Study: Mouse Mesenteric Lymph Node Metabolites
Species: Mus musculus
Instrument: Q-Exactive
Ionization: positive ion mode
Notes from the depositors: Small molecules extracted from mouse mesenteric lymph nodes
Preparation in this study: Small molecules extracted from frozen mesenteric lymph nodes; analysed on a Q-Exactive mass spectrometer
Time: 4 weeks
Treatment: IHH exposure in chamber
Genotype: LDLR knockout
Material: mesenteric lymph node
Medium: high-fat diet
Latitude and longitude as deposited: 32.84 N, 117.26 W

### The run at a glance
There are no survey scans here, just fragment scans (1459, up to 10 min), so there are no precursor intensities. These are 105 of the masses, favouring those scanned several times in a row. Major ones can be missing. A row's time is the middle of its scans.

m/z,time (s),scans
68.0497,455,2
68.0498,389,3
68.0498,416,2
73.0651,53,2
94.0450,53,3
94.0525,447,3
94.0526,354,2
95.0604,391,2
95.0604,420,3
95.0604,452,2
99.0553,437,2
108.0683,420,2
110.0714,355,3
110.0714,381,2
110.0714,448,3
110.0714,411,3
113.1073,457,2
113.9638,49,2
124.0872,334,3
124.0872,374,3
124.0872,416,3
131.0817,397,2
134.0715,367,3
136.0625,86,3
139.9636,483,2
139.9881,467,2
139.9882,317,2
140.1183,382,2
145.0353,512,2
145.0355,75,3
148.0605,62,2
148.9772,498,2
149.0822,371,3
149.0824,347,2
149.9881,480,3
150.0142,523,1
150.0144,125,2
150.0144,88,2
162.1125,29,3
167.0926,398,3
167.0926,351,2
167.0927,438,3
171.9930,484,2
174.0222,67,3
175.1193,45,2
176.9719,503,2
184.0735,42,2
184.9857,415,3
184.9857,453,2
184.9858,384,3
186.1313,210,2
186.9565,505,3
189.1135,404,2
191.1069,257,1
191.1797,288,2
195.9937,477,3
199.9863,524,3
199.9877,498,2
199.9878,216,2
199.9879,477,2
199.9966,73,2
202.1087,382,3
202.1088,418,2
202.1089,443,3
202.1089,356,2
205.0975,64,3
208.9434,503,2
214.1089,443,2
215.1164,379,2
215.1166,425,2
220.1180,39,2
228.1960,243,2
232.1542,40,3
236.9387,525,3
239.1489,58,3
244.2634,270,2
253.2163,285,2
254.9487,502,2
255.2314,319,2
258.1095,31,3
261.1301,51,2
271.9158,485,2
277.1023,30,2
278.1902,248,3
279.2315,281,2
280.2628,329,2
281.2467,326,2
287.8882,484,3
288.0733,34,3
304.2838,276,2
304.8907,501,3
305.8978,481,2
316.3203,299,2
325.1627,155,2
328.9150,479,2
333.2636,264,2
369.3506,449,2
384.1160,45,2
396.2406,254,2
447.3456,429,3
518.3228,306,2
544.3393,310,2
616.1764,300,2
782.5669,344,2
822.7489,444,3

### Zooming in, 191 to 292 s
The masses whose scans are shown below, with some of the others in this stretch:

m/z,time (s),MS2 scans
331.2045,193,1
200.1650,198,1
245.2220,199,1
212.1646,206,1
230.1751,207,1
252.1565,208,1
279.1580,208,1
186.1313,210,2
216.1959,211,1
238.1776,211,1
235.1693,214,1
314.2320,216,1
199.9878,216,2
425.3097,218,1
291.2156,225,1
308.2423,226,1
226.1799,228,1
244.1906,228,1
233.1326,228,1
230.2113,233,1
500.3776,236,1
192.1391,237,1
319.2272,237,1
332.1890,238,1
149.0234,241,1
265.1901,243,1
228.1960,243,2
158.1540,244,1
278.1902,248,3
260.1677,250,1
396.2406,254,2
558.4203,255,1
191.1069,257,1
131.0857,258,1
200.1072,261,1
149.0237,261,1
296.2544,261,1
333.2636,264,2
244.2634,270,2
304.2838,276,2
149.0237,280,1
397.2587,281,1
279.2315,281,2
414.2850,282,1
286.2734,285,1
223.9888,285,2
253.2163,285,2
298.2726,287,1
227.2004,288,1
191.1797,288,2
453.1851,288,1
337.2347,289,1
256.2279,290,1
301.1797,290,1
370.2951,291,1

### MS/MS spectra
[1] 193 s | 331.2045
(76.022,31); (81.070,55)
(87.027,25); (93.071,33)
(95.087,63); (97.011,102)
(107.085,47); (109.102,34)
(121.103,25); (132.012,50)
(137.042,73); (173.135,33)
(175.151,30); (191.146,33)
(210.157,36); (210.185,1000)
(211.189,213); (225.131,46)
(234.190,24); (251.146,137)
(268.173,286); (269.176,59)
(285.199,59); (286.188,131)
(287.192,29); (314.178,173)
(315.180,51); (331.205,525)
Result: Ion formula C16H31N2O3S+; adduct and structure open. Likely class: Carboxylic acids and derivatives.
Annotated peaks: 81.070 = C6H9+; 95.087 = C7H11+; 97.011 = C5H5S+; 107.085 = C8H11+; 132.012 = C4H6NO2S+; 137.042 = C8H9S+; 210.185 = C13H24NO+; 225.131 = C13H21OS+; 251.146 = C15H23OS+; 268.173 = C15H26NOS+; 285.199 = C15H29N2OS+; 314.178 = C16H28NO3S+; 331.205 = precursor

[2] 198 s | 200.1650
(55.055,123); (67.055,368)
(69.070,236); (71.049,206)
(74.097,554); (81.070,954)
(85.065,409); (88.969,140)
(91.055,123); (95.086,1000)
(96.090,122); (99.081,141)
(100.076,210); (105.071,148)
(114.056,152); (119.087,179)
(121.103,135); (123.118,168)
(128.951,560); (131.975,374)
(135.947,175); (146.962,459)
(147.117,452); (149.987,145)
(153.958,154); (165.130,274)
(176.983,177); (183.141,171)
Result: Ion formula C11H22NO2+; adduct and structure open.
Candidates for C11H21NO2 [M+H]+, with the chance of each: 0.15 10-oxoundecanamide, CC(=O)CCCCCCCCC(N)=O; 0.08 11-oxoundecanamide, NC(=O)CCCCCCCCCC=O; 0.77 none of these
Annotated peaks: 55.055 = C4H7+; 67.055 = C5H7+; 69.070 = C5H9+; 71.049 = C4H7O+; 74.097 = C4H12N+; 81.070 = C6H9+; 85.065 = C5H9O+; 91.055 = C7H7+; 95.086 = C7H11+; 99.081 = C6H11O+; 100.076 = C5H10NO+; 105.071 = C8H9+; 147.117 = C11H15+

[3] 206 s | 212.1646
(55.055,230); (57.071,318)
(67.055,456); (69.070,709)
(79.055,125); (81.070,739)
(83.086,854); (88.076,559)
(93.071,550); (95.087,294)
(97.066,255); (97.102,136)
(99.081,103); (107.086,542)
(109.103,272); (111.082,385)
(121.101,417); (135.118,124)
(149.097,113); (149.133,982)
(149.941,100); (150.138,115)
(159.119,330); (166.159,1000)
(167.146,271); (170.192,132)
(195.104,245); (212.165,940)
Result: Ion formula C12H22NO2+; adduct and structure open.
Annotated peaks: 55.055 = C4H7+; 57.071 = C4H9+; 67.055 = C5H7+; 69.070 = C5H9+; 79.055 = C6H7+; 81.070 = C6H9+; 83.086 = C6H11+; 88.076 = C4H10NO+; 93.071 = C7H9+; 95.087 = C7H11+; 97.066 = C6H9O+; 97.102 = C7H13+; 99.081 = C6H11O+; 107.086 = C8H11+; 121.101 = C9H13+; 149.097 = C10H13O+; 149.133 = C11H17+; 166.159 = C11H20N+; 212.165 = precursor

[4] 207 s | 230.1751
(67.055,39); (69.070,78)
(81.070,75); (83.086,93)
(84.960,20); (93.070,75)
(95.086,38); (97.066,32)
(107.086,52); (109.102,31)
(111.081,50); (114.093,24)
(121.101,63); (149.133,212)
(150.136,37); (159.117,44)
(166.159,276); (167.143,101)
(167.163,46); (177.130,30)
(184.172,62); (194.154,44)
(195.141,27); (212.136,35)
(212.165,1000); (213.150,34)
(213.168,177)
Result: C12H24NO3+; most likely C12H23NO3 as [M+H]+. No structure assigned. Likely class: Fatty Acyls.
Candidates for C12H23NO3 [M+H]+, with the chance of each: 0.21 12-amino-12-oxododecanoic acid, NC(=O)CCCCCCCCCCC(=O)O (in silico); 0.79 none of these
Annotated peaks: 69.070 = C5H9+; 81.070 = C6H9+; 83.086 = C6H11+; 93.070 = C7H9+; 107.086 = C8H11+; 111.081 = C7H11O+; 121.101 = C9H13+; 149.133 = C11H17+; 159.117 = C12H15+; 166.159 = C11H20N+; 167.143 = C11H19O+; 194.154 = C12H20NO+; 212.165 = C12H22NO2+

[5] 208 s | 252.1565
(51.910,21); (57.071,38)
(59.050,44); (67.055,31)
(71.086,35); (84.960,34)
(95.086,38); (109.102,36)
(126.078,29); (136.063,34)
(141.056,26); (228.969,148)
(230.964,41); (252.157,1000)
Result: Elutes with scan 4, and together they fit one molecule, C12H23NO3, as [M+H]+ there and [M+Na]+ here. The ion is then C12H23NNaO3+.

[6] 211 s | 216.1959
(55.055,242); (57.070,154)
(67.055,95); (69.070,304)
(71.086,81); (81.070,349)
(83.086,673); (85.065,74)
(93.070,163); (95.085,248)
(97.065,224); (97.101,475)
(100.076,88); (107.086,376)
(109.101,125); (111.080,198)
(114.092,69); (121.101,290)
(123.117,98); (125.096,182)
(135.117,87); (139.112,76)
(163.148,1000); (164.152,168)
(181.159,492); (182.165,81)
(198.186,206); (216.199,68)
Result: Ion formula C12H26NO2+; adduct and structure open. Likely class: Fatty Acyls.
Annotated peaks: 55.055 = C4H7+; 57.070 = C4H9+; 67.055 = C5H7+; 69.070 = C5H9+; 71.086 = C5H11+; 81.070 = C6H9+; 83.086 = C6H11+; 85.065 = C5H9O+; 93.070 = C7H9+; 95.085 = C7H11+; 97.065 = C6H9O+; 97.101 = C7H13+; 100.076 = C5H10NO+; 107.086 = C8H11+; 109.101 = C8H13+; 111.080 = C7H11O+; 114.092 = C6H12NO+; 121.101 = C9H13+; 123.117 = C9H15+; 135.117 = C10H15+; 139.112 = C9H15O+; 163.148 = C12H19+; 181.159 = C12H21O+; 198.186 = C12H24NO+

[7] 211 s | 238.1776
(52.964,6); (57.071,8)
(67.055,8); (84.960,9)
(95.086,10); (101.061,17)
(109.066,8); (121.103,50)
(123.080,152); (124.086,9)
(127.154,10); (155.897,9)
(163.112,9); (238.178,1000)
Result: Ion formula C12H25NNaO2+; adduct and structure open. This ion alone may not settle the call.
Annotated peaks: 57.071 = C4H9+; 67.055 = C5H7+; 95.086 = C7H11+; 101.061 = C5H9O2+; 109.066 = C7H9O+; 123.080 = C8H11O+; 238.178 = precursor

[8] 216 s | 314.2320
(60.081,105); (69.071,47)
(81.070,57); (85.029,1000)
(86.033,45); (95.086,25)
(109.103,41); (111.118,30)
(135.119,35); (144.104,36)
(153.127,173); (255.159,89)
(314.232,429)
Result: Lipid: CAR 10:1 (C17H31NO4, [M+H]+). The chain is known only by its carbons and double bonds.
Annotated peaks: 60.081 = C3H10N+; 69.071 = C5H9+; 81.070 = C6H9+; 85.029 = C4H5O2+; 153.127 = C10H17O+; 255.159 = C14H23O4+; 314.232 = precursor

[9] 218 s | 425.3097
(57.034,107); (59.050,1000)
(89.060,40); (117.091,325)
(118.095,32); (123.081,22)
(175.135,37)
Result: [M+H]+, C21H44O8, CC(O)COC(C)COC(C)COC(C)COC(C)COC(C)COC(C)CO, PPG (7) [level 2]. Class: Organic oxygen compounds / Organooxygen compounds.
Annotated peaks: 57.034 = C3H5O+; 59.050 = C3H7O+; 89.060 = C4H9O2+; 117.091 = C6H13O2+; 123.081 = C8H11O+

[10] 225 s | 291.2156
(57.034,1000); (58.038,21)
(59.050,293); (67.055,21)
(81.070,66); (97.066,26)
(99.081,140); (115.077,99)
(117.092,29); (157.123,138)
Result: [M+H]+ of C15H30O5; a weak lead is C=CCOCC(C)OCC(C)OCC(C)OCC(C)O or something close to it.
Candidates for C15H30O5 [M+H]+, with the chance of each: 0.40 C=CCOCC(C)OCC(C)OCC(C)OCC(C)O; 0.18 2-[2-[2-(2-prop-2-enoxypropoxy)propoxy]propoxy]propan-1-ol, C=CCOC(C)COC(C)COC(C)COC(C)CO; 0.42 none of these
Annotated peaks: 57.034 = C3H5O+; 59.050 = C3H7O+; 81.070 = C6H9+; 99.081 = C6H11O+; 157.123 = C9H17O2+

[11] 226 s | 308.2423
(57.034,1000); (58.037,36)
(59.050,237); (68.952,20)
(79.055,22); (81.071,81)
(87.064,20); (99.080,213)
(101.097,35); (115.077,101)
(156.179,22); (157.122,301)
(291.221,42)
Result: Appears at about the same time as scan 10, and together they fit one molecule, C15H30O5, as [M+H]+ there and [M+NH4]+ here. The ion is then C15H34NO5+.
Candidates for C15H30O5 [M+NH4]+, with the chance of each: 0.44 C=CCOCC(C)OCC(C)OCC(C)OCC(C)O; 0.09 2-[2-[2-(2-prop-2-enoxypropoxy)propoxy]propoxy]propan-1-ol, C=CCOC(C)COC(C)COC(C)COC(C)CO; 0.03 CC1COC(C)COC(C)COC(C)COC(C)CO1 (in silico); 0.44 none of these
Annotated peaks: 57.034 = C3H5O+; 59.050 = C3H7O+; 81.071 = C6H9+; 99.080 = C6H11O+; 157.122 = C9H17O2+

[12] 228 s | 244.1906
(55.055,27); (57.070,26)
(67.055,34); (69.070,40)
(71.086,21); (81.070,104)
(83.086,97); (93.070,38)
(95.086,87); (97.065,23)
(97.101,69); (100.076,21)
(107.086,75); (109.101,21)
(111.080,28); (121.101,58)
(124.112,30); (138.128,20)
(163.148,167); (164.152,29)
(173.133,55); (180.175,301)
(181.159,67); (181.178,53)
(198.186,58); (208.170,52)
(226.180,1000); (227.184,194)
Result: C13H26NO3+; most likely C13H25NO3 as [M+H]+. No structure assigned. Likely class: Fatty Acyls.
Candidates for C13H25NO3 [M+H]+, with the chance of each: 0.21 13-amino-13-oxotridecanoic acid, NC(=O)CCCCCCCCCCCC(=O)O (in silico); 0.79 none of these
Annotated peaks: 81.070 = C6H9+; 83.086 = C6H11+; 95.086 = C7H11+; 97.101 = C7H13+; 107.086 = C8H11+; 121.101 = C9H13+; 163.148 = C12H19+; 173.133 = C13H17+; 180.175 = C12H22N+; 181.159 = C12H21O+; 198.186 = C12H24NO+; 208.170 = C13H22NO+; 226.180 = C13H24NO2+

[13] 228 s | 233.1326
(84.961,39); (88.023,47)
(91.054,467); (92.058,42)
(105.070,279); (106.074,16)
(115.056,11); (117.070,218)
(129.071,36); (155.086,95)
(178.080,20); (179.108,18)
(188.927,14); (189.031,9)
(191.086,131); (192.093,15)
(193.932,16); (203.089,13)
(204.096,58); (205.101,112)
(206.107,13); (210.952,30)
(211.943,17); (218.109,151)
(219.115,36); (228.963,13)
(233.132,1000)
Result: Ion formula C18H17+; adduct and structure open.
Annotated peaks: 91.054 = C7H7+; 105.070 = C8H9+; 117.070 = C9H9+; 155.086 = C12H11+; 191.086 = C15H11+; 205.101 = C16H13+; 218.109 = C17H14+•; 233.132 = precursor

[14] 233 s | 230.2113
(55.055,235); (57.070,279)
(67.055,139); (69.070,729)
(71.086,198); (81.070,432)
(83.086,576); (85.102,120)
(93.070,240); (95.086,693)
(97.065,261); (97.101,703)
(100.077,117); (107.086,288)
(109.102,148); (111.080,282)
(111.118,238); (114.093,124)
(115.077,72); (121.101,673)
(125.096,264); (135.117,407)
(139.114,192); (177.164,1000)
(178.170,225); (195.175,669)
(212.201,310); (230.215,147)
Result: Ion formula C13H28NO2+; adduct and structure open. Likely class: Fatty Acyls.
Annotated peaks: 55.055 = C4H7+; 57.070 = C4H9+; 67.055 = C5H7+; 69.070 = C5H9+; 71.086 = C5H11+; 81.070 = C6H9+; 83.086 = C6H11+; 85.102 = C6H13+; 93.070 = C7H9+; 95.086 = C7H11+; 97.065 = C6H9O+; 97.101 = C7H13+; 100.077 = C5H10NO+; 107.086 = C8H11+; 111.080 = C7H11O+; 115.077 = C6H11O2+; 121.101 = C9H13+; 125.096 = C8H13O+; 135.117 = C10H15+; 177.164 = C13H21+; 195.175 = C13H23O+; 212.201 = C13H26NO+

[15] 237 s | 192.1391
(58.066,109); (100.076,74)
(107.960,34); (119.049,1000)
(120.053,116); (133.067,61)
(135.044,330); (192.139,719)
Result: [M+H]+ of C12H17NO: DEET, CCN(CC)C(=O)c1cccc(C)c1. Likely class: Benzene and substituted derivatives.
Candidates for C12H17NO [M+H]+, with the chance of each: 0.91 DEET, CCN(CC)C(=O)c1cccc(C)c1; 0.03 N,N-diethyl-4-methylbenzamide, CCN(CC)C(=O)c1ccc(C)cc1; 0.06 none of these
Annotated peaks: 58.066 = C3H8N+; 100.076 = C5H10NO+; 119.049 = C8H7O+; 192.139 = precursor

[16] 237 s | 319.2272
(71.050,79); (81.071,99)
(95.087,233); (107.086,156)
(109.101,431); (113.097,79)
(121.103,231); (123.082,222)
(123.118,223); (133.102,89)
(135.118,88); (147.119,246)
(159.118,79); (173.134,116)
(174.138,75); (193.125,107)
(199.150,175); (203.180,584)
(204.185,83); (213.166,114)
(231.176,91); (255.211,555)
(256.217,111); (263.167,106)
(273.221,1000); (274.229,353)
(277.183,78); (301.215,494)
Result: Ion formula C20H31O3+; adduct and structure open.
Annotated peaks: 71.050 = C4H7O+; 81.071 = C6H9+; 95.087 = C7H11+; 107.086 = C8H11+; 109.101 = C8H13+; 113.097 = C7H13O+; 133.102 = C10H13+; 203.180 = C15H23+; 231.176 = C16H23O+; 255.211 = C19H27+; 256.217 = C19H28+•; 273.221 = C19H29O+; 274.229 = C19H30O+•; 301.215 = C20H29O2+

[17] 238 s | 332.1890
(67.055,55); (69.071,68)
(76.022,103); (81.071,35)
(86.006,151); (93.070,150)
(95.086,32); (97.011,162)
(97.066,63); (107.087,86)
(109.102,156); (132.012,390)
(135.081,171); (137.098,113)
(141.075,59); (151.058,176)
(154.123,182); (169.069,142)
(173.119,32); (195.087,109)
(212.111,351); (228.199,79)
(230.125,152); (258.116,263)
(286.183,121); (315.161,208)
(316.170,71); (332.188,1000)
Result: C16H30NO4S+; most likely C16H29NO4S as [M+H]+. No structure assigned. Likely class: Carboxylic acids and derivatives.
Candidates for C16H29NO4S [M+H]+, with the chance of each: 0.15 CCCCOC(=O)CCCCCCCC1NC(C(=O)O)CS1 (in silico); 0.85 none of these
Annotated peaks: 67.055 = C5H7+; 69.071 = C5H9+; 76.022 = C2H6NS+; 81.071 = C6H9+; 86.006 = C3H4NS+; 93.070 = C7H9+; 95.086 = C7H11+; 97.011 = C5H5S+; 97.066 = C6H9O+; 109.102 = C8H13+; 132.012 = C4H6NO2S+; 135.081 = C9H11O+; 151.058 = C9H11S+; 154.123 = C9H16NO+; 169.069 = C9H13OS+; 212.111 = C11H18NOS+; 258.116 = C12H20NO3S+; 286.183 = C15H28NO2S+; 315.161 = C16H27O4S+; 332.188 = precursor

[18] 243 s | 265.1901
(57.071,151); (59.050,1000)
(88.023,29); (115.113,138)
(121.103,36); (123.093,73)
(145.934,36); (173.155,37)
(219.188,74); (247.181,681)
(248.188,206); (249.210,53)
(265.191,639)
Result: Best ion formula, uncertain: C15H25N2O2+.
Annotated peaks: 57.071 = C4H9+; 59.050 = C3H7O+; 123.093 = C7H11N2+; 247.181 = C15H23N2O+; 248.188 = C15H24N2O+•; 265.191 = precursor

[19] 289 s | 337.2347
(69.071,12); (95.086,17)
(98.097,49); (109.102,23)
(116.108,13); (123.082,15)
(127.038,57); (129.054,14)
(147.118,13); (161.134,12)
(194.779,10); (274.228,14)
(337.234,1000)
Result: Best ion formula, uncertain: C18H34NaO4+. A better scan would help confirm this.
Candidates for C18H34O4 [M+Na]+, with the chance of each: 0.07 methyl 2-acetyloxypentadecanoate, CCCCCCCCCCCCCC(OC(C)=O)C(=O)OC; 0.04 CCOCC(=O)OCC(C)(C)OC(C)C1CCCC(C)(C)C1; 0.03 COC(C)C(=O)OCC(C)(C)OC(C)C1CCCC(C)(C)C1; 0.86 none of these
Annotated peaks: 69.071 = C5H9+; 95.086 = C7H11+; 109.102 = C8H13+; 123.082 = C8H11O+; 127.038 = C6H7O3+; 129.054 = C6H9O3+; 337.234 = precursor

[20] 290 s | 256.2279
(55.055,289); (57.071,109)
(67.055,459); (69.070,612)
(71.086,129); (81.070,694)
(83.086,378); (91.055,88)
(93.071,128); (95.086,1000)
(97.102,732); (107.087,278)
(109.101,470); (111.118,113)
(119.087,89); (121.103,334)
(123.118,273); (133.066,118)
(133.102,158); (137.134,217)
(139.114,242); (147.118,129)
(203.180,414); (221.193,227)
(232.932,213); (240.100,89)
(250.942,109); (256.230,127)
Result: C15H30NO2+; most likely C15H26O2 as [M+NH4]+. No structure assigned.
Annotated peaks: 55.055 = C4H7+; 57.071 = C4H9+; 67.055 = C5H7+; 69.070 = C5H9+; 71.086 = C5H11+; 81.070 = C6H9+; 83.086 = C6H11+; 91.055 = C7H7+; 93.071 = C7H9+; 95.086 = C7H11+; 97.102 = C7H13+; 109.101 = C8H13+; 111.118 = C8H15+; 133.102 = C10H13+; 203.180 = C15H23+; 256.230 = precursor

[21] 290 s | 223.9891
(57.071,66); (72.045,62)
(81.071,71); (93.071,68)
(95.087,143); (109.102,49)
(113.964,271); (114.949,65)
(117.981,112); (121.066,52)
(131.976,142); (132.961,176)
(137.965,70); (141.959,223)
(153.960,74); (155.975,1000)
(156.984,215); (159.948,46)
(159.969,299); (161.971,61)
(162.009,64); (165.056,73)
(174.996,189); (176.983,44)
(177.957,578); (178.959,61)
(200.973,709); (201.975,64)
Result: Likely inorganic or metal-containing ion.

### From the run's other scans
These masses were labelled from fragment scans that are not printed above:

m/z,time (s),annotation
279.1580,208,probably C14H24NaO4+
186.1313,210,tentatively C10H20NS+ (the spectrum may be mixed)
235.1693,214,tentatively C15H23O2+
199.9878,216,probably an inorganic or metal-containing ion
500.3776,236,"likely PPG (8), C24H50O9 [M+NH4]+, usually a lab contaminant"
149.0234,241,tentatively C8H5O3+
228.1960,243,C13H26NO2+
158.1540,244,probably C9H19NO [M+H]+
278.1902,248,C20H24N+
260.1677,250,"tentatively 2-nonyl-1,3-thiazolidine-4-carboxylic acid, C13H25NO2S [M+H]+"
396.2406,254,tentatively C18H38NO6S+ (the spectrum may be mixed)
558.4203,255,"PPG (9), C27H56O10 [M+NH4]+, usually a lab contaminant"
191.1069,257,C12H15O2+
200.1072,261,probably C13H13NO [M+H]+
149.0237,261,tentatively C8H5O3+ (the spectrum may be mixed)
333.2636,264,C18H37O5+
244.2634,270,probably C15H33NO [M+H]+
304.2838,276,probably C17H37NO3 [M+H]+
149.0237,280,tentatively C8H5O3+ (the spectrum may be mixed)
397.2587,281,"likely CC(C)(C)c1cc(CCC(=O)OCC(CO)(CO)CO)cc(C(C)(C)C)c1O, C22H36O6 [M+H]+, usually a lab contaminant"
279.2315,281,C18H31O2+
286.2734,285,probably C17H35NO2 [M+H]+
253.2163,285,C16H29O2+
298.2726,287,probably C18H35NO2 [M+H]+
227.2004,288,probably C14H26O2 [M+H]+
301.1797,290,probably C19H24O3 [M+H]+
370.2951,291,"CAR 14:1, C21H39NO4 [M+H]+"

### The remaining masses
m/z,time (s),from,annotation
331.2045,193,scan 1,C16H31N2O3S+
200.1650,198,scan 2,C11H22NO2+
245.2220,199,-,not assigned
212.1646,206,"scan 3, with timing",probably [M+H-H2O]+ of the molecule that gives 230.1751 (C12H23NO3)
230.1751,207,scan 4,probably C12H23NO3 [M+H]+
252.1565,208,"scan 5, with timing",probably [M+Na]+ of the molecule that gives 230.1751 (C12H23NO3)
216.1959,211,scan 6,C12H26NO2+
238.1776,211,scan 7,probably C12H25NNaO2+
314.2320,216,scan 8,"CAR 10:1, C17H31NO4 [M+H]+"
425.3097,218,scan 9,"putatively PPG (7), C21H44O8 [M+H]+, usually a lab contaminant"
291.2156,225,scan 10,"tentatively C=CCOCC(C)OCC(C)OCC(C)OCC(C)O or an isomer, C15H30O5 [M+H]+, usually a lab contaminant"
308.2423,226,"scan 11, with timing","probably [M+NH4]+ of the molecule that gives 291.2156 (tentatively C=CCOCC(C)OCC(C)OCC(C)OCC(C)O or an isomer), usually a lab contaminant"
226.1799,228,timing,probably [M+H-H2O]+ of the molecule that gives 244.1906 (C13H25NO3)
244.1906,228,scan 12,probably C13H25NO3 [M+H]+
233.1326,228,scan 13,C18H17+
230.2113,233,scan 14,C13H28NO2+
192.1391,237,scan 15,"DEET, C12H17NO [M+H]+"
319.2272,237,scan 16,C20H31O3+
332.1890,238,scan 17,probably C16H29NO4S [M+H]+
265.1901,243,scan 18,tentatively C15H25N2O2+
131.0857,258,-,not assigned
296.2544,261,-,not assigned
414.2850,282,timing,"probably [M+NH4]+ of the molecule that gives 397.2587 (C22H36O6), usually a lab contaminant"
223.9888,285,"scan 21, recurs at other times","probably an inorganic or metal-containing ion (perhaps background, or a peak's tail)"
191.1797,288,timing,probably [M+H-2H2O]+ of the molecule that gives 227.2004 (C14H26O2)
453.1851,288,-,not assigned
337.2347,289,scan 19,tentatively C18H34NaO4+
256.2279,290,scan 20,probably C15H26O2 [M+NH4]+

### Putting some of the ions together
- At 207 s, 3 masses probably come from one molecule, C12H23NO3: 230.1751 [M+H]+, 252.1565 [M+Na]+ and 212.1646 [M+H-H2O]+.
- At 225 s, 2 masses probably come from one molecule, tentatively C=CCOCC(C)OCC(C)OCC(C)OCC(C)O or an isomer (C15H30O5), usually a lab contaminant: 291.2156 [M+H]+ and 308.2423 [M+NH4]+.
- At 228 s, 2 masses probably come from one molecule, C13H25NO3: 244.1906 [M+H]+ and 226.1799 [M+H-H2O]+.
- At 281 s, 2 masses probably come from one molecule, likely CC(C)(C)c1cc(CCC(=O)OCC(CO)(CO)CO)cc(C(C)(C)C)c1O (C22H36O6), usually a lab contaminant: 397.2587 [M+H]+ and 414.2850 [M+NH4]+.
- At 288 s, 2 masses probably come from one molecule, C14H26O2: 227.2004 [M+H]+ and 191.1797 [M+H-2H2O]+.